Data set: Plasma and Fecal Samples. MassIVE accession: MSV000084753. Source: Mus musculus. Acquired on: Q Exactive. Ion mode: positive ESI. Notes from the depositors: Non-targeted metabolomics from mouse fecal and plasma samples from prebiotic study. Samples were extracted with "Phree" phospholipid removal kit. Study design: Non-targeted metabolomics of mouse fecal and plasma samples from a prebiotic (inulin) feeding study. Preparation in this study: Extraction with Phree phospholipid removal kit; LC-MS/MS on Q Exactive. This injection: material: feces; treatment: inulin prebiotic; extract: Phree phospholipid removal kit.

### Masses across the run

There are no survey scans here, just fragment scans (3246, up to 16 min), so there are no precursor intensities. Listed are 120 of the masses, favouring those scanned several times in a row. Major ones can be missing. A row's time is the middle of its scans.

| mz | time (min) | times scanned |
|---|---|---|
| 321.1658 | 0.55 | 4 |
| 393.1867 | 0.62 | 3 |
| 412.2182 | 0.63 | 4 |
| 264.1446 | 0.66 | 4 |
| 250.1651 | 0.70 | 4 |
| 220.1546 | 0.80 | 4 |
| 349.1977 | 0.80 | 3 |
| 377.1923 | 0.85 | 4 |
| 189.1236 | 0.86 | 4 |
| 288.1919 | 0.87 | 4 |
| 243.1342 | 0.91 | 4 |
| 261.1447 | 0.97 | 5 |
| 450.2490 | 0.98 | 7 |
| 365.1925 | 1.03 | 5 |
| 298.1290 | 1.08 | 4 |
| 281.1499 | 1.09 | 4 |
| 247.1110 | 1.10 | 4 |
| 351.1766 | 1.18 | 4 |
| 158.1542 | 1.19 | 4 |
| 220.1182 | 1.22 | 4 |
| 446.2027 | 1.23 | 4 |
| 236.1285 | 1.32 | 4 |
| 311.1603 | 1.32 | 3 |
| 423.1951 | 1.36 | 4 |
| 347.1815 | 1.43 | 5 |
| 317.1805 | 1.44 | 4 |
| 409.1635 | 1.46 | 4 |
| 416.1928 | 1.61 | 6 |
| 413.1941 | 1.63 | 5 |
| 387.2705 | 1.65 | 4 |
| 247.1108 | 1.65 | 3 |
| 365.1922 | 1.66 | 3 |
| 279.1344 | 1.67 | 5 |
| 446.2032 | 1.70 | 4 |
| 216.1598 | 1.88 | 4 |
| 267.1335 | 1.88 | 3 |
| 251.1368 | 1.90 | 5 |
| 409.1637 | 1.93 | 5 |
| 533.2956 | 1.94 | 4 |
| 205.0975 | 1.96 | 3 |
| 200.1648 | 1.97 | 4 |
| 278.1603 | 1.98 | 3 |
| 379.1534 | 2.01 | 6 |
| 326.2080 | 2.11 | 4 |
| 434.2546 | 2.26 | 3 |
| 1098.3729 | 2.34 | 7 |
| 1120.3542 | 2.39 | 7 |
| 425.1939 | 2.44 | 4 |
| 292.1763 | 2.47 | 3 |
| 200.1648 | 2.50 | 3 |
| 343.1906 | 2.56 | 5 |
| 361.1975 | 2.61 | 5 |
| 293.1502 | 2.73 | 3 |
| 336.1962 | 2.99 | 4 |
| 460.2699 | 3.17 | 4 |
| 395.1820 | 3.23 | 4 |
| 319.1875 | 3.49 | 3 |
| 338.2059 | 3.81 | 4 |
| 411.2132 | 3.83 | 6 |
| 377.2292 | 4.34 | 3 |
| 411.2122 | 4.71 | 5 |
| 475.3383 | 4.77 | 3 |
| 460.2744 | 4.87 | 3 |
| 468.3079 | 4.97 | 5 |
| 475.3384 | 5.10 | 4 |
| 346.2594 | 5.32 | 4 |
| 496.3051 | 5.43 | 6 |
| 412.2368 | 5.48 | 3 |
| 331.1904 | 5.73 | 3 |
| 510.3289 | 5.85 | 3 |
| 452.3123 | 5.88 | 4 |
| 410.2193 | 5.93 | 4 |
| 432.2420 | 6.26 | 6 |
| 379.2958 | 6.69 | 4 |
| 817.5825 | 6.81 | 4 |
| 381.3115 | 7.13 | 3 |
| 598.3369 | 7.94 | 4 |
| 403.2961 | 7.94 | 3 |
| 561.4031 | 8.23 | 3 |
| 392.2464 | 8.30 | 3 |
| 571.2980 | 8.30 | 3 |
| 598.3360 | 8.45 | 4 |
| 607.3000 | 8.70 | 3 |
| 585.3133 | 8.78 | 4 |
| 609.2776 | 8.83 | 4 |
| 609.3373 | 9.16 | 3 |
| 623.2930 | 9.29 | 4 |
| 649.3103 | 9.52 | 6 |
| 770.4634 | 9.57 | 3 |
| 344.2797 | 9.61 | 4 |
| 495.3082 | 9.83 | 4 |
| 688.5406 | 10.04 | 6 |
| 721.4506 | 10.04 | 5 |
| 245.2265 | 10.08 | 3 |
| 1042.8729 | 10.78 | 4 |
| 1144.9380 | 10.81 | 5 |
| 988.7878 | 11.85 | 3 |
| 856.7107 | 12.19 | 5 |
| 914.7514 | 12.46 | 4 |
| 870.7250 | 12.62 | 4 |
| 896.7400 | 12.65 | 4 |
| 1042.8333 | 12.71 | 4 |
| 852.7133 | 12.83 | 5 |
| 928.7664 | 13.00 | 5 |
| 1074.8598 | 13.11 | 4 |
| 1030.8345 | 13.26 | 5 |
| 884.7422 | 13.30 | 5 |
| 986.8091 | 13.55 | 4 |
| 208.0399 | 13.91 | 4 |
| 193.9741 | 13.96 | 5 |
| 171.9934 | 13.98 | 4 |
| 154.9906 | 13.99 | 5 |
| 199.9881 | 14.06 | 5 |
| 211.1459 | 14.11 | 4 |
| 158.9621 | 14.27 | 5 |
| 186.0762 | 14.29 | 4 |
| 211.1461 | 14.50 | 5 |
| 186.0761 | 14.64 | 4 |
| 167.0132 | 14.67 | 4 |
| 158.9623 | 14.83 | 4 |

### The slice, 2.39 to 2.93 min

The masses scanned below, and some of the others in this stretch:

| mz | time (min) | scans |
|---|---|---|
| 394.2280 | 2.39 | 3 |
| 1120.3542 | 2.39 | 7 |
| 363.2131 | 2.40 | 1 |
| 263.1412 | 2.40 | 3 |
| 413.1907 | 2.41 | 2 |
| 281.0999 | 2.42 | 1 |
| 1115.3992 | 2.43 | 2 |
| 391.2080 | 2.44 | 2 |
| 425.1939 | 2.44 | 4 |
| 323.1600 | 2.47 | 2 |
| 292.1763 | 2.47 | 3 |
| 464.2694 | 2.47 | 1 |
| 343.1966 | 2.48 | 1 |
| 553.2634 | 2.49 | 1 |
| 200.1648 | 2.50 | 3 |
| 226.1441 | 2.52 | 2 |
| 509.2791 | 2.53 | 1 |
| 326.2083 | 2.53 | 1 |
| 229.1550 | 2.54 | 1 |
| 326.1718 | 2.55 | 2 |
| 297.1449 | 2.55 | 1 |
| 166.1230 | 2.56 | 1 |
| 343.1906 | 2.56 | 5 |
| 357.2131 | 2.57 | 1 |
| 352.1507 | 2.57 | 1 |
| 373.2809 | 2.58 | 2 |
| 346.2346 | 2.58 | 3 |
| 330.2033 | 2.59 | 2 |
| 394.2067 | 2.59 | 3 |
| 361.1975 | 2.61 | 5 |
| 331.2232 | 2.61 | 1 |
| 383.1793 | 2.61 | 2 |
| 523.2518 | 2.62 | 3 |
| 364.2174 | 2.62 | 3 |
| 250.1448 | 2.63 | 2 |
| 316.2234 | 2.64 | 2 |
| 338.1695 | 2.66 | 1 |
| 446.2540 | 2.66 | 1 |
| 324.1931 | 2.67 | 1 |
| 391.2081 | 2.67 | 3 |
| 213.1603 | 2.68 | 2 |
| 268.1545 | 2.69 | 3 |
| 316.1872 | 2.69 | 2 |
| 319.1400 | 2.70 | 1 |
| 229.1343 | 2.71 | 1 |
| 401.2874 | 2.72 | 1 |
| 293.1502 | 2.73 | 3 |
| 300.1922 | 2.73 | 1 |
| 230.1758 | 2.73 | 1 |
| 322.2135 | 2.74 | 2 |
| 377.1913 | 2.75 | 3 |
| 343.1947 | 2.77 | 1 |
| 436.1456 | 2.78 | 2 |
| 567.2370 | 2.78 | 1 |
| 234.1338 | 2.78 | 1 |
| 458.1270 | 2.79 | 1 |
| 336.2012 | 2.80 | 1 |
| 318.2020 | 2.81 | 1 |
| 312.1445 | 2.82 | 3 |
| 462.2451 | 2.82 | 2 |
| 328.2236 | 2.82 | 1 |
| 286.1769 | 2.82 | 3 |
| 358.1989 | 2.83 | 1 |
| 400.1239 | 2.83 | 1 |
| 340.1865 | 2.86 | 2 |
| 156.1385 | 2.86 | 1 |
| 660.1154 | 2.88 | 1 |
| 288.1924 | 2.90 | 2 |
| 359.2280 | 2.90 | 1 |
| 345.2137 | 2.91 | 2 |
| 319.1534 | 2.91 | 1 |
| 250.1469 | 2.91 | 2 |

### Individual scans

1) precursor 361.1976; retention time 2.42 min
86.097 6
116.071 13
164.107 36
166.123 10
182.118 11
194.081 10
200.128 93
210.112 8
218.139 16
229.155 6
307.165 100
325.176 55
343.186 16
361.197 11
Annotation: Likely formula C16H28N2O7 ([M+H]+, ion C16H29N2O7+).
Peak formulas, by exact mass: m/z 361.197 precursor; m/z 343.186 C16H27N2O6+ (loss of H2O); m/z 325.176 C16H25N2O5+ (loss of 2 H2O); m/z 307.165 C16H23N2O4+ (loss of 3 H2O); m/z 229.155 C11H21N2O3+; m/z 218.139 C10H20NO4+; m/z 210.112 C11H16NO3+; m/z 200.128 C10H18NO3+; m/z 194.081 C10H12NO3+; m/z 182.118 C10H16NO2+; m/z 166.123 C10H16NO+; m/z 164.107 C10H14NO+; m/z 116.071 C5H10NO2+; m/z 86.097 C5H12N+

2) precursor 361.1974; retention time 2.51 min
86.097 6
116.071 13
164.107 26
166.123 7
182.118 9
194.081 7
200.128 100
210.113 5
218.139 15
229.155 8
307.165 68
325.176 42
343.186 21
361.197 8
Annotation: Likely formula C16H28N2O7 ([M+H]+, ion C16H29N2O7+).
Peak formulas, by exact mass: m/z 361.197 precursor; m/z 343.186 C16H27N2O6+ (loss of H2O); m/z 325.176 C16H25N2O5+ (loss of 2 H2O); m/z 307.165 C16H23N2O4+ (loss of 3 H2O); m/z 229.155 C11H21N2O3+; m/z 218.139 C10H20NO4+; m/z 210.113 C11H16NO3+; m/z 200.128 C10H18NO3+; m/z 194.081 C10H12NO3+; m/z 182.118 C10H16NO2+; m/z 166.123 C10H16NO+; m/z 164.107 C10H14NO+; m/z 116.071 C5H10NO2+; m/z 86.097 C5H12N+

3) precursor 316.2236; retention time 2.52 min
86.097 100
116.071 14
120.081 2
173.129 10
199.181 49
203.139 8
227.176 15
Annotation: Likely formula C15H29N3O4 ([M+H]+, ion C15H30N3O4+). Class: Polypeptides.
Candidates for C15H29N3O4 [M+H]+, with the chance of each: Ile-Ile-Ala, CCC(C)C(N)C(=O)NC(C(=O)NC(C)C(=O)O)C(C)CC, p=9%; Leu-Leu-Ala, CC(C)CC(N)C(=O)NC(CC(C)C)C(=O)NC(C)C(=O)O, p=6%; Ile-Leu-Ala, CCC(C)C(N)C(=O)NC(CC(C)C)C(=O)NC(C)C(=O)O, p=6%; Leu-Ile-Ala, CCC(C)C(NC(=O)C(N)CC(C)C)C(=O)NC(C)C(=O)O, p=5%; not listed, p=74%
Peak formulas, by exact mass: m/z 227.176 C12H23N2O2+ (loss of C3H7NO2); m/z 203.139 C9H19N2O3+; m/z 199.181 C11H23N2O+; m/z 173.129 C8H17N2O2+; m/z 116.071 C5H10NO2+; m/z 86.097 C5H12N+

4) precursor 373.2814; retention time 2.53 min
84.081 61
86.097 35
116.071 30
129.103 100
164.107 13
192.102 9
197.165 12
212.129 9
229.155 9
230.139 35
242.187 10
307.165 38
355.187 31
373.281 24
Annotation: Likely formula C18H36N4O4 ([M+H]+, ion C18H37N4O4+).
Peak formulas, by exact mass: m/z 373.281 precursor; m/z 242.187 C12H24N3O2+; m/z 230.139 C11H20NO4+; m/z 229.155 C11H21N2O3+; m/z 212.129 C11H18NO3+; m/z 197.165 C11H21N2O+; m/z 192.102 C11H14NO2+; m/z 164.107 C10H14NO+; m/z 129.103 C6H13N2O+; m/z 116.071 C5H10NO2+; m/z 86.097 C5H12N+; m/z 84.081 C5H10N+

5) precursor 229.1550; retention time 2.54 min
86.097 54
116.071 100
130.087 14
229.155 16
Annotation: The ion is C11H21N2O3+.
Peak formulas, by exact mass: m/z 229.155 precursor; m/z 130.087 C6H12NO2+ (loss of C5H9NO); m/z 116.071 C5H10NO2+; m/z 86.097 C5H12N+

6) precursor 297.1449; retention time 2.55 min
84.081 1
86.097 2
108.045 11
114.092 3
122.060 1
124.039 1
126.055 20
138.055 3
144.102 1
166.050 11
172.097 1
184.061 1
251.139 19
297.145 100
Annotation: Likely formula C14H20N2O5 ([M+H]+, ion C14H21N2O5+).
Peak formulas, by exact mass: m/z 297.145 precursor; m/z 251.139 C13H19N2O3+ (loss of CH2O2); m/z 166.050 C8H8NO3+; m/z 144.102 C7H14NO2+; m/z 138.055 C7H8NO2+; m/z 126.055 C6H8NO2+; m/z 124.039 C6H6NO2+; m/z 122.060 C7H8NO+; m/z 114.092 C6H12NO+; m/z 108.045 C6H6NO+; m/z 86.097 C5H12N+; m/z 84.081 C5H10N+

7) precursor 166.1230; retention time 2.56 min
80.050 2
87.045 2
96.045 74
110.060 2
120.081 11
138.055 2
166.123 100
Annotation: The ion is C10H16NO+.
Peak formulas, by exact mass: m/z 166.123 precursor; m/z 120.081 C8H10N+ (loss of C2H6O); m/z 96.045 C5H6NO+ (loss of C5H10)

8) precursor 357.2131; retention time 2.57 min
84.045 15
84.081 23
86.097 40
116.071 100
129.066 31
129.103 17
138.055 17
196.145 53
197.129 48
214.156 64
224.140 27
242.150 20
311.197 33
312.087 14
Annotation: Likely formula C16H28N4O5 ([M+H]+, ion C16H29N4O5+).
Candidates for C16H28N4O5 [M+H]+, with the chance of each: Gln-Leu-Pro, CC(C)CC(NC(=O)C(N)CCC(N)=O)C(=O)N1CCCC1C(=O)O, p=46%; Gln-Ile-Pro, CCC(C)C(NC(=O)C(N)CCC(N)=O)C(=O)N1CCCC1C(=O)O, p=12%; not listed, p=42%
Peak formulas, by exact mass: m/z 242.150 C11H20N3O3+; m/z 224.140 C11H18N3O2+; m/z 214.156 C10H20N3O2+; m/z 197.129 C10H17N2O2+; m/z 196.145 C10H18N3O+; m/z 138.055 C7H8NO2+; m/z 129.103 C6H13N2O+; m/z 129.066 C5H9N2O2+; m/z 116.071 C5H10NO2+; m/z 86.097 C5H12N+; m/z 84.081 C5H10N+; m/z 84.045 C4H6NO+

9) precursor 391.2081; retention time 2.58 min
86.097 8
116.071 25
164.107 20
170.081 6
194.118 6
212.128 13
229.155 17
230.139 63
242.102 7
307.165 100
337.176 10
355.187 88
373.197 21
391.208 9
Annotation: Likely formula C17H30N2O8 ([M+H]+, ion C17H31N2O8+).
Candidates for C17H30N2O8 [M+H]+, with the chance of each: CC(C)CC(NCC(=O)C(O)C(O)C(O)CO)C(=O)N1CCCC1C(=O)O (in silico), p=15%; not listed, p=85%
Peak formulas, by exact mass: m/z 391.208 precursor; m/z 373.197 C17H29N2O7+ (loss of H2O); m/z 355.187 C17H27N2O6+ (loss of 2 H2O); m/z 337.176 C17H25N2O5+ (loss of 3 H2O); m/z 307.165 C16H23N2O4+; m/z 242.102 C11H16NO5+; m/z 230.139 C11H20NO4+; m/z 229.155 C11H21N2O3+; m/z 212.128 C11H18NO3+; m/z 194.118 C11H16NO2+; m/z 170.081 C8H12NO3+; m/z 164.107 C10H14NO+; m/z 116.071 C5H10NO2+; m/z 86.097 C5H12N+

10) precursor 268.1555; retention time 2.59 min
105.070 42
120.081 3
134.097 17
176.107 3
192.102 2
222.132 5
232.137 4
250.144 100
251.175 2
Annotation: Level 3: related to the [M+H]+ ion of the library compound, OCC(O)C(O)C(O)C(CO)NCCc1ccccc1, with -H2O (-18.0106 Da). Ion formula C14H22NO4+. Probably water lost: an anhydro form, or an in-source dehydration ion of the same compound; the site is not known. Treat the relationship as a lead only.
Peak formulas, by exact mass: m/z 250.144 C14H20NO3+ (loss of H2O); m/z 176.107 C11H14NO+ (loss of C3H8O3); m/z 134.097 C9H12N+; m/z 105.070 C8H9+

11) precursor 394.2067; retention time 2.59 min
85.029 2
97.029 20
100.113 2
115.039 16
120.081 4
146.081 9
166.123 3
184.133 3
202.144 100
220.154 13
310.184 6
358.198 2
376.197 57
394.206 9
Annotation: Level 4: C17H31NO9 | [M+H]+.
Peak formulas, by exact mass: m/z 394.206 precursor; m/z 376.197 C17H30NO8+ (loss of H2O); m/z 220.154 C10H22NO4+; m/z 202.144 C10H20NO3+; m/z 146.081 C6H12NO3+; m/z 115.039 C5H7O3+; m/z 97.029 C5H5O2+

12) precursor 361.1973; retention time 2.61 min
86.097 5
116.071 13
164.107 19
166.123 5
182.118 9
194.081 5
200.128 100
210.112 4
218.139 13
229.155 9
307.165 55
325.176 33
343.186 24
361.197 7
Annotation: Likely formula C16H28N2O7 ([M+H]+, ion C16H29N2O7+).
Peak formulas, by exact mass: m/z 361.197 precursor; m/z 343.186 C16H27N2O6+ (loss of H2O); m/z 325.176 C16H25N2O5+ (loss of 2 H2O); m/z 307.165 C16H23N2O4+ (loss of 3 H2O); m/z 229.155 C11H21N2O3+; m/z 218.139 C10H20NO4+; m/z 210.112 C11H16NO3+; m/z 200.128 C10H18NO3+; m/z 194.081 C10H12NO3+; m/z 182.118 C10H16NO2+; m/z 166.123 C10H16NO+; m/z 164.107 C10H14NO+; m/z 116.071 C5H10NO2+; m/z 86.097 C5H12N+

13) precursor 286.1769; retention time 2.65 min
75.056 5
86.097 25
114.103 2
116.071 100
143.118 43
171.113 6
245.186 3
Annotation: Likely formula C13H23N3O4 ([M+H]+, ion C13H24N3O4+).
Candidates for C13H23N3O4 [M+H]+, with the chance of each: Gly-Leu-Pro, CC(C)CC(NC(=O)CN)C(=O)N1CCCC1C(=O)O, p=14%; Ala-Val-Pro, CC(N)C(=O)NC(C(=O)N1CCCC1C(=O)O)C(C)C, p=9%; Gly-Ile-Pro, CCC(C)C(NC(=O)CN)C(=O)N1CCCC1C(=O)O, p=6%; CC(C)CC(N)C(=O)NCC(=O)N1CCCC1C(=O)O, p=6%; Val-Ala-Pro, CC(NC(=O)C(N)C(C)C)C(=O)N1CCCC1C(=O)O, p=3%; not listed, p=62%
Peak formulas, by exact mass: m/z 171.113 C8H15N2O2+; m/z 143.118 C7H15N2O+; m/z 116.071 C5H10NO2+; m/z 86.097 C5H12N+; m/z 75.056 C2H7N2O+

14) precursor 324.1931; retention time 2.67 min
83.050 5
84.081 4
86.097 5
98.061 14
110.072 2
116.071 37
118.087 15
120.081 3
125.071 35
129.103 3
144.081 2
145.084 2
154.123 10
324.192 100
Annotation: Low-mass fragments fit 154.123 C9H16NO+, 144.081 C10H10N+, 129.103 C6H13N2O+, 125.071 C6H9N2O+, 120.081 C8H10N+, 118.087 C5H12NO2+, 116.071 C5H10NO2+, 98.061 C5H8NO+, 86.097 C5H12N+, 84.081 C5H10N+, 83.050 C5H7O+. Tentative formulas, best first: C16H26N3O4+ 0.31.

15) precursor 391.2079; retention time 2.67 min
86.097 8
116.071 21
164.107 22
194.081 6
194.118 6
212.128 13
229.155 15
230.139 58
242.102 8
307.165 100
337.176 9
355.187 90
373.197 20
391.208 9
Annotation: Likely formula C17H30N2O8 ([M+H]+, ion C17H31N2O8+).
Candidates for C17H30N2O8 [M+H]+, with the chance of each: CC(C)CC(NCC(=O)C(O)C(O)C(O)CO)C(=O)N1CCCC1C(=O)O (in silico), p=15%; not listed, p=85%
Peak formulas, by exact mass: m/z 391.208 precursor; m/z 373.197 C17H29N2O7+ (loss of H2O); m/z 355.187 C17H27N2O6+ (loss of 2 H2O); m/z 337.176 C17H25N2O5+ (loss of 3 H2O); m/z 307.165 C16H23N2O4+; m/z 242.102 C11H16NO5+; m/z 230.139 C11H20NO4+; m/z 229.155 C11H21N2O3+; m/z 212.128 C11H18NO3+; m/z 194.118 C11H16NO2+; m/z 194.081 C10H12NO3+; m/z 164.107 C10H14NO+; m/z 116.071 C5H10NO2+; m/z 86.097 C5H12N+

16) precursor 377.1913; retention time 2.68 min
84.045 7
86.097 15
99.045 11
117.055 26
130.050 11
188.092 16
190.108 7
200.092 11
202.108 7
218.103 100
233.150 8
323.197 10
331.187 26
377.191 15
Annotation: Likely formula C16H28N2O8 ([M+H]+, ion C16H29N2O8+). Class: Carboxylic acids and derivatives.
Peak formulas, by exact mass: m/z 377.191 precursor; m/z 331.187 C15H27N2O6+ (loss of CH2O2); m/z 233.150 C10H21N2O4+; m/z 218.103 C9H16NO5+; m/z 202.108 C9H16NO4+; m/z 200.092 C9H14NO4+; m/z 190.108 C8H16NO4+; m/z 188.092 C8H14NO4+; m/z 130.050 C5H8NO3+; m/z 117.055 C5H9O3+; m/z 99.045 C5H7O2+; m/z 86.097 C5H12N+; m/z 84.045 C4H6NO+

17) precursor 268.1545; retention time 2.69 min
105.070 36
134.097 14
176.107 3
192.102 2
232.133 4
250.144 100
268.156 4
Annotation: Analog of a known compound (OCC(O)C(O)C(O)C(CO)NCCc1ccccc1); mass difference -18.0106, -H2O. That gives C14H22NO4+. Reads as water lost: an anhydro form, or an in-source dehydration ion of the same compound.
Peak formulas, by exact mass: m/z 268.156 precursor; m/z 250.144 C14H20NO3+ (loss of H2O); m/z 232.133 C14H18NO2+ (loss of 2 H2O); m/z 176.107 C11H14NO+ (loss of C3H8O3); m/z 134.097 C9H12N+; m/z 105.070 C8H9+

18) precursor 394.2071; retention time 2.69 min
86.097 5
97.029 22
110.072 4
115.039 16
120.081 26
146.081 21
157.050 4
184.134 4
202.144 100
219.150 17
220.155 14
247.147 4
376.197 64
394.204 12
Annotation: Level 4: C17H31NO9 | [M+H]+.
Peak formulas, by exact mass: m/z 394.204 precursor; m/z 376.197 C17H30NO8+ (loss of H2O); m/z 220.155 C10H22NO4+; m/z 202.144 C10H20NO3+; m/z 157.050 C7H9O4+; m/z 146.081 C6H12NO3+; m/z 120.081 C8H10N+; m/z 115.039 C5H7O3+; m/z 97.029 C5H5O2+; m/z 86.097 C5H12N+

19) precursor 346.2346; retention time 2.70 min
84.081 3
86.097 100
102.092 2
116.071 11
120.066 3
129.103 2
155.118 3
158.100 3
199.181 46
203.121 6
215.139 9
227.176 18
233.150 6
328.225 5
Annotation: Likely formula C16H31N3O5 ([M+H]+, ion C16H32N3O5+).
Peak formulas, by exact mass: m/z 328.225 C16H30N3O4+ (loss of H2O); m/z 233.150 C10H21N2O4+; m/z 227.176 C12H23N2O2+; m/z 215.139 C10H19N2O3+; m/z 199.181 C11H23N2O+; m/z 116.071 C5H10NO2+; m/z 86.097 C5H12N+

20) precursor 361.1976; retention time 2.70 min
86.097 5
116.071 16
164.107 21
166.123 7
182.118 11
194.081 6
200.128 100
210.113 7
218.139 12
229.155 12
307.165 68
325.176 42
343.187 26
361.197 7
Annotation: Likely formula C16H28N2O7 ([M+H]+, ion C16H29N2O7+).
Peak formulas, by exact mass: m/z 361.197 precursor; m/z 343.187 C16H27N2O6+ (loss of H2O); m/z 325.176 C16H25N2O5+ (loss of 2 H2O); m/z 307.165 C16H23N2O4+ (loss of 3 H2O); m/z 229.155 C11H21N2O3+; m/z 218.139 C10H20NO4+; m/z 210.113 C11H16NO3+; m/z 200.128 C10H18NO3+; m/z 194.081 C10H12NO3+; m/z 182.118 C10H16NO2+; m/z 166.123 C10H16NO+; m/z 164.107 C10H14NO+; m/z 116.071 C5H10NO2+; m/z 86.097 C5H12N+

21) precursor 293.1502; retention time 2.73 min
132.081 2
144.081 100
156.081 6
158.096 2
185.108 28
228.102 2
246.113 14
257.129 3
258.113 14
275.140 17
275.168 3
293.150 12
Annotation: Ion formula probably C15H21N2O4+.
Peak formulas, by exact mass: m/z 293.150 precursor; m/z 275.140 C15H19N2O3+ (loss of H2O); m/z 258.113 C15H16NO3+ (loss of H2O + NH3); m/z 246.113 C14H16NO3+ (loss of CH5NO); m/z 185.108 C12H13N2+; m/z 156.081 C11H10N+; m/z 144.081 C10H10N+

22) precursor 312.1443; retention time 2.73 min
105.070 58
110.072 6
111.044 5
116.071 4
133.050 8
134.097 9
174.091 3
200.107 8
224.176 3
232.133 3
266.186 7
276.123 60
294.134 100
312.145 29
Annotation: Likely formula C15H21NO6 ([M+H]+, ion C15H22NO6+).
Peak formulas, by exact mass: m/z 312.145 precursor; m/z 294.134 C15H20NO5+ (loss of H2O); m/z 276.123 C15H18NO4+ (loss of 2 H2O); m/z 200.107 C13H14NO+; m/z 134.097 C9H12N+; m/z 133.050 C5H9O4+; m/z 116.071 C5H10NO2+; m/z 111.044 C6H7O2+; m/z 105.070 C8H9+

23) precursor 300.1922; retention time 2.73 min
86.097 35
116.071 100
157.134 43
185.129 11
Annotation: Likely formula C14H25N3O4 ([M+H]+, ion C14H26N3O4+).
Candidates for C14H25N3O4 [M+H]+, with the chance of each: Ala-Ile-Pro, CCC(C)C(NC(=O)C(C)N)C(=O)N1CCCC1C(=O)O, p=11%; Ala-Leu-Pro, CC(C)CC(NC(=O)C(C)N)C(=O)N1CCCC1C(=O)O, p=9%; not listed, p=80%
Peak formulas, by exact mass: m/z 185.129 C9H17N2O2+; m/z 157.134 C8H17N2O+; m/z 116.071 C5H10NO2+; m/z 86.097 C5H12N+

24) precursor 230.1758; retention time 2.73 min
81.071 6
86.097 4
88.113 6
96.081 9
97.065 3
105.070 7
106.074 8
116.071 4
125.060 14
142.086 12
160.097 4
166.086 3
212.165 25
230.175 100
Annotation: Likely formula C12H23NO3 ([M+H]+, ion C12H24NO3+).
Peak formulas, by exact mass: m/z 230.175 precursor; m/z 212.165 C12H22NO2+ (loss of H2O); m/z 160.097 C7H14NO3+ (loss of C5H10); m/z 142.086 C7H12NO2+ (loss of C5H12O); m/z 125.060 C7H9O2+; m/z 116.071 C5H10NO2+; m/z 105.070 C8H9+; m/z 97.065 C6H9O+; m/z 96.081 C6H10N+; m/z 88.113 C5H14N+; m/z 86.097 C5H12N+; m/z 81.071 C6H9+

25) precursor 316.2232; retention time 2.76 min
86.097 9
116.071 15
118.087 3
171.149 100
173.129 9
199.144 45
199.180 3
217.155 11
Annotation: [M+H]+ of C15H29N3O4; probably CC(C)C(N)C(=O)NC(C(=O)NC(C(=O)O)C(C)C)C(C)C or a near isomer.
Peak formulas, by exact mass: m/z 217.155 C10H21N2O3+ (loss of C5H9NO); m/z 199.144 C10H19N2O2+; m/z 173.129 C8H17N2O2+; m/z 171.149 C9H19N2O+; m/z 116.071 C5H10NO2+; m/z 86.097 C5H12N+

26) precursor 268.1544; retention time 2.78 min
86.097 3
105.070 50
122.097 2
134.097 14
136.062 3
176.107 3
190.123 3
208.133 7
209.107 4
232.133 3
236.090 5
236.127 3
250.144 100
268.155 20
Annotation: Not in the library, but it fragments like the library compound (OCC(O)C(O)C(O)C(CO)NCCc1ccccc1) offset by -18.0106 = -H2O. That gives C14H22NO4+. Most simply water lost: an anhydro form, or an in-source dehydration ion of the same compound, position undetermined. Treat the relationship as a lead only.
Peak formulas, by exact mass: m/z 268.155 precursor; m/z 250.144 C14H20NO3+ (loss of H2O); m/z 232.133 C14H18NO2+ (loss of 2 H2O); m/z 176.107 C11H14NO+ (loss of C3H8O3); m/z 134.097 C9H12N+; m/z 122.097 C8H12N+; m/z 105.070 C8H9+

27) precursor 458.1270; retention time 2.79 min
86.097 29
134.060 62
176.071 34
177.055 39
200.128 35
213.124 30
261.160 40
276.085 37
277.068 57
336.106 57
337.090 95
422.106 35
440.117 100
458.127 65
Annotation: Likely formula C17H25NO12 ([M+Na]+, ion C17H25NNaO12+). Another ion of the same compound would help confirm this.
Peak formulas, by exact mass: m/z 458.127 precursor; m/z 440.117 C17H23NNaO11+ (loss of H2O); m/z 337.090 C14H18NaO8+; m/z 336.106 C14H19NNaO7+; m/z 277.068 C12H14NaO6+; m/z 276.085 C12H15NNaO5+; m/z 200.128 C10H18NO3+; m/z 177.055 C10H9O3+; m/z 176.071 C10H10NO2+; m/z 134.060 C8H8NO+; m/z 86.097 C5H12N+

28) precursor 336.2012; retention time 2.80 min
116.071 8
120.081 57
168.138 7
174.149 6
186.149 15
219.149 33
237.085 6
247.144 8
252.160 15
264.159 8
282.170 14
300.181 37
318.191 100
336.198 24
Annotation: Likely formula C15H29NO7 ([M+H]+, ion C15H30NO7+).
Candidates for C15H29NO7 [M+H]+, with the chance of each: O=C(O)CCCCCCCCNCC1OC(O)(CO)C(O)C1O, p=7%; O=C(O)CCCCCCCCNCC(=O)C(O)C(O)C(O)CO (in silico), p=4%; not listed, p=89%
Peak formulas, by exact mass: m/z 318.191 C15H28NO6+ (loss of H2O); m/z 300.181 C15H26NO5+ (loss of 2 H2O); m/z 282.170 C15H24NO4+ (loss of 3 H2O); m/z 264.159 C15H22NO3+; m/z 252.160 C14H22NO3+; m/z 186.149 C10H20NO2+; m/z 174.149 C9H20NO2+; m/z 168.138 C10H18NO+; m/z 120.081 C8H10N+; m/z 116.071 C5H10NO2+

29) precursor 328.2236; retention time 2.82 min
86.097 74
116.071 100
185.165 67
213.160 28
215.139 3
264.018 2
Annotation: Likely formula C16H29N3O4 ([M+H]+, ion C16H30N3O4+). Class: Carboxylic acids and derivatives.
Candidates for C16H29N3O4 [M+H]+, with the chance of each: Ile-Val-Pro, CCC(C)C(N)C(=O)NC(C(=O)N1CCCC1C(=O)O)C(C)C, p=10%; Val-Ile-Pro, CCC(C)C(NC(=O)C(N)C(C)C)C(=O)N1CCCC1C(=O)O, p=8%; Leu-Val-Pro, CC(C)CC(N)C(=O)NC(C(=O)N1CCCC1C(=O)O)C(C)C, p=6%; Val-Leu-Pro, CC(C)CC(NC(=O)C(N)C(C)C)C(=O)N1CCCC1C(=O)O, p=4%; not listed, p=72%
Peak formulas, by exact mass: m/z 213.160 C11H21N2O2+; m/z 185.165 C10H21N2O+; m/z 116.071 C5H10NO2+; m/z 86.097 C5H12N+

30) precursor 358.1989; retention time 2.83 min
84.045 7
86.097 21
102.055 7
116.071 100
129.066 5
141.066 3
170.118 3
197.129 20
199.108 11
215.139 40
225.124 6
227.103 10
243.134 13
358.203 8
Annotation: Likely formula C16H27N3O6 ([M+H]+, ion C16H28N3O6+).
Candidates for C16H27N3O6 [M+H]+, with the chance of each: Glu-Leu-Pro, CC(C)CC(NC(=O)C(N)CCC(=O)O)C(=O)N1CCCC1C(=O)O, p=9%; Ile-Glu-Pro, CCC(C)C(N)C(=O)NC(CCC(=O)O)C(=O)N1CCCC1C(=O)O, p=5%; Leu-Glu-Pro, CC(C)CC(N)C(=O)NC(CCC(=O)O)C(=O)N1CCCC1C(=O)O, p=4%; Glu-Ile-Pro, CCC(C)C(NC(=O)C(N)CCC(=O)O)C(=O)N1CCCC1C(=O)O, p=3%; not listed, p=79%
Peak formulas, by exact mass: m/z 243.134 C11H19N2O4+; m/z 227.103 C10H15N2O4+; m/z 225.124 C11H17N2O3+; m/z 215.139 C10H19N2O3+; m/z 199.108 C9H15N2O3+; m/z 197.129 C10H17N2O2+; m/z 129.066 C5H9N2O2+; m/z 116.071 C5H10NO2+; m/z 102.055 C4H8NO2+; m/z 86.097 C5H12N+; m/z 84.045 C4H6NO+

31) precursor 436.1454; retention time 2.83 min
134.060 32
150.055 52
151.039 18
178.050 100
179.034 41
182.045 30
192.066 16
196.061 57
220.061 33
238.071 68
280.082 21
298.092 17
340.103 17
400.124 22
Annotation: Elutes with scan 27, and the two masses fit one molecule, C17H25NO12, as [M+Na]+ there and [M+H]+ here. The ion is then C17H26NO12+.
Peak formulas, by exact mass: m/z 400.124 C17H22NO10+ (loss of 2 H2O); m/z 340.103 C15H18NO8+; m/z 298.092 C13H16NO7+; m/z 238.071 C11H12NO5+; m/z 220.061 C11H10NO4+; m/z 196.061 C9H10NO4+; m/z 192.066 C10H10NO3+; m/z 182.045 C8H8NO4+; m/z 179.034 C9H7O4+; m/z 178.050 C9H8NO3+; m/z 151.039 C8H7O3+; m/z 150.055 C8H8NO2+; m/z 134.060 C8H8NO+

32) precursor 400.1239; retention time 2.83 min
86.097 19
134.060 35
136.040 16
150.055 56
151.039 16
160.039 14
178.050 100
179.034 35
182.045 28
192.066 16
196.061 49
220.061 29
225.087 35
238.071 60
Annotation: The ion is C17H22NO10+.
Peak formulas, by exact mass: m/z 238.071 C11H12NO5+; m/z 220.061 C11H10NO4+; m/z 196.061 C9H10NO4+; m/z 192.066 C10H10NO3+; m/z 182.045 C8H8NO4+; m/z 179.034 C9H7O4+; m/z 178.050 C9H8NO3+; m/z 160.039 C9H6NO2+; m/z 151.039 C8H7O3+; m/z 150.055 C8H8NO2+; m/z 136.040 C7H6NO2+; m/z 134.060 C8H8NO+; m/z 86.097 C5H12N+

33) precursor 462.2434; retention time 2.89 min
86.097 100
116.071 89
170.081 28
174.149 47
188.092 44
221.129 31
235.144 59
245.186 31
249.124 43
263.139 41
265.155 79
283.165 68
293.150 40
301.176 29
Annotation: Low-mass fragments fit 174.149 C9H20NO2+, 116.071 C5H10NO2+, 86.097 C5H12N+. Possible markers: 86.097 (leucine or isoleucine immonium).

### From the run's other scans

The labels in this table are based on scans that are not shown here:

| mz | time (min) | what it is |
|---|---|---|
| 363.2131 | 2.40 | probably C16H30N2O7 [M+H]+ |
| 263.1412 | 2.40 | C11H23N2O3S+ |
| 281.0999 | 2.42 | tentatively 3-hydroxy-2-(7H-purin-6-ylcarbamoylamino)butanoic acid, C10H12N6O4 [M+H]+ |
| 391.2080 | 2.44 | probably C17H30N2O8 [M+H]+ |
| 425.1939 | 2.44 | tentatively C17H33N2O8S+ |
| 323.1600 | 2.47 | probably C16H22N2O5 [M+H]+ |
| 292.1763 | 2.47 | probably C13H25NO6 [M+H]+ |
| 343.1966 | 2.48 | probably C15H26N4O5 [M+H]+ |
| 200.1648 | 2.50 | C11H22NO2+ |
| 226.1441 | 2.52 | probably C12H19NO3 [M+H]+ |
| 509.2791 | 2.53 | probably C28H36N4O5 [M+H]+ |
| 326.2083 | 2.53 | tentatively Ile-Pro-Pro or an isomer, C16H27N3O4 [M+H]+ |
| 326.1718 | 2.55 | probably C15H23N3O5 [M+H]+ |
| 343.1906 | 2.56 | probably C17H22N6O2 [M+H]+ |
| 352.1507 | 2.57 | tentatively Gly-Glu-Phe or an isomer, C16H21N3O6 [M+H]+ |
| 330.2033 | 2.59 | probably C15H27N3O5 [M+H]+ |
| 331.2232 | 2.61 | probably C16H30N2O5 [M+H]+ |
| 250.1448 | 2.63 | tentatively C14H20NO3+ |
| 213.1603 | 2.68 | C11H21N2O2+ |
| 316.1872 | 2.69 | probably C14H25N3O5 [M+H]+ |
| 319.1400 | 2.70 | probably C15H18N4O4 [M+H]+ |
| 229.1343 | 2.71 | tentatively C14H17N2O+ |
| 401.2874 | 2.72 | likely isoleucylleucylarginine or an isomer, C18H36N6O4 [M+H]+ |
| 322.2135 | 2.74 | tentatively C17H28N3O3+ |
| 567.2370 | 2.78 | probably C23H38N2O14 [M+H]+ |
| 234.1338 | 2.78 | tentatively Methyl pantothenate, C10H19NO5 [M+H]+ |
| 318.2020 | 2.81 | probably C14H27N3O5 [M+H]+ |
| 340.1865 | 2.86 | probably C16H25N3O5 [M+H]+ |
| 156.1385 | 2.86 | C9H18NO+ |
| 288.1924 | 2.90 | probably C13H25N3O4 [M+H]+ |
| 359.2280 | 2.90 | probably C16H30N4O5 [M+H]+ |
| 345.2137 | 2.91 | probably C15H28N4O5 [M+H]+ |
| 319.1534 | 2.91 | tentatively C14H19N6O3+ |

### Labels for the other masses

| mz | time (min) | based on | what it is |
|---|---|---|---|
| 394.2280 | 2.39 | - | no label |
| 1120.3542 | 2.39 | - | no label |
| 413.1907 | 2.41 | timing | probably [M+Na]+ of the molecule that gives 391.2080 (C17H30N2O8) |
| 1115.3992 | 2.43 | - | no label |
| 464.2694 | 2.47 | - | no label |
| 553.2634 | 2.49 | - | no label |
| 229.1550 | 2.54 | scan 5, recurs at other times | C11H21N2O3+ (perhaps background, or a peak's tail) |
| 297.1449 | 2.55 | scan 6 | probably C14H20N2O5 [M+H]+ |
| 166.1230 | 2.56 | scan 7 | C10H16NO+ |
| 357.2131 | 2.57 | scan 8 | probably C16H28N4O5 [M+H]+ |
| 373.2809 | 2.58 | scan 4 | probably C18H36N4O4 [M+H]+ |
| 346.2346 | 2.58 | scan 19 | probably C16H31N3O5 [M+H]+ |
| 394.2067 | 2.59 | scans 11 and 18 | probably C17H31NO9 [M+H]+ |
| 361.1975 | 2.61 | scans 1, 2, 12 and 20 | probably C16H28N2O7 [M+H]+ |
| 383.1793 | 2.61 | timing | probably [M+Na]+ of the molecule that gives 361.1975 (C16H28N2O7) |
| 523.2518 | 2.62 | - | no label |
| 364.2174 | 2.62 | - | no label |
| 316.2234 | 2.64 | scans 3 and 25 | likely CC(C)C(N)C(=O)NC(C(=O)NC(C(=O)O)C(C)C)C(C)C or an isomer, C15H29N3O4 [M+H]+ |
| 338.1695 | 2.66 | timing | probably [M+Na]+ of the molecule that gives 316.1872 (C14H25N3O5) |
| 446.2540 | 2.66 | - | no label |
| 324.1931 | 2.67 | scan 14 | no label |
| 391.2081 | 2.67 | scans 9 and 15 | probably C17H30N2O8 [M+H]+ |
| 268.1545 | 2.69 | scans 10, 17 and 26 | C14H22NO4+ |
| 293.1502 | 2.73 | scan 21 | tentatively C15H21N2O4+ |
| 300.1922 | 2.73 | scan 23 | probably C14H25N3O4 [M+H]+ |
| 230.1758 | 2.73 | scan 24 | probably C12H23NO3 [M+H]+ |
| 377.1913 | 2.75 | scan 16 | probably C16H28N2O8 [M+H]+ |
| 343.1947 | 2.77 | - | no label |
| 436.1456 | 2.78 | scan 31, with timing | probably [M+H]+ of the molecule that gives 458.1270 (C17H25NO12) |
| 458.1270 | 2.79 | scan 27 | probably C17H25NO12 [M+Na]+ |
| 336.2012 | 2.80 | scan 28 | probably C15H29NO7 [M+H]+ |
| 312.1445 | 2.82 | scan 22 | probably C15H21NO6 [M+H]+ |
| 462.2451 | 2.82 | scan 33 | no label |
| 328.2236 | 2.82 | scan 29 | probably C16H29N3O4 [M+H]+ |
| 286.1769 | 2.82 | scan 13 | probably C13H23N3O4 [M+H]+ |
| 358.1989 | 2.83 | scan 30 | probably C16H27N3O6 [M+H]+ |
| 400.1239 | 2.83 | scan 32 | C17H22NO10+ |
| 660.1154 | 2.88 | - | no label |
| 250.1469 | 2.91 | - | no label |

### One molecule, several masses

- At 2.44 min, 2 masses probably come from one molecule, C17H30N2O8: 391.2080 [M+H]+ and 413.1907 [M+Na]+.
- At 2.61 min, 2 masses probably come from one molecule, C16H28N2O7: 361.1975 [M+H]+ and 383.1793 [M+Na]+.
- At 2.69 min, 2 masses probably come from one molecule, C14H25N3O5: 316.1872 [M+H]+ and 338.1695 [M+Na]+.
- At 2.79 min, 2 masses probably come from one molecule, C17H25NO12: 458.1270 [M+Na]+ and 436.1456 [M+H]+.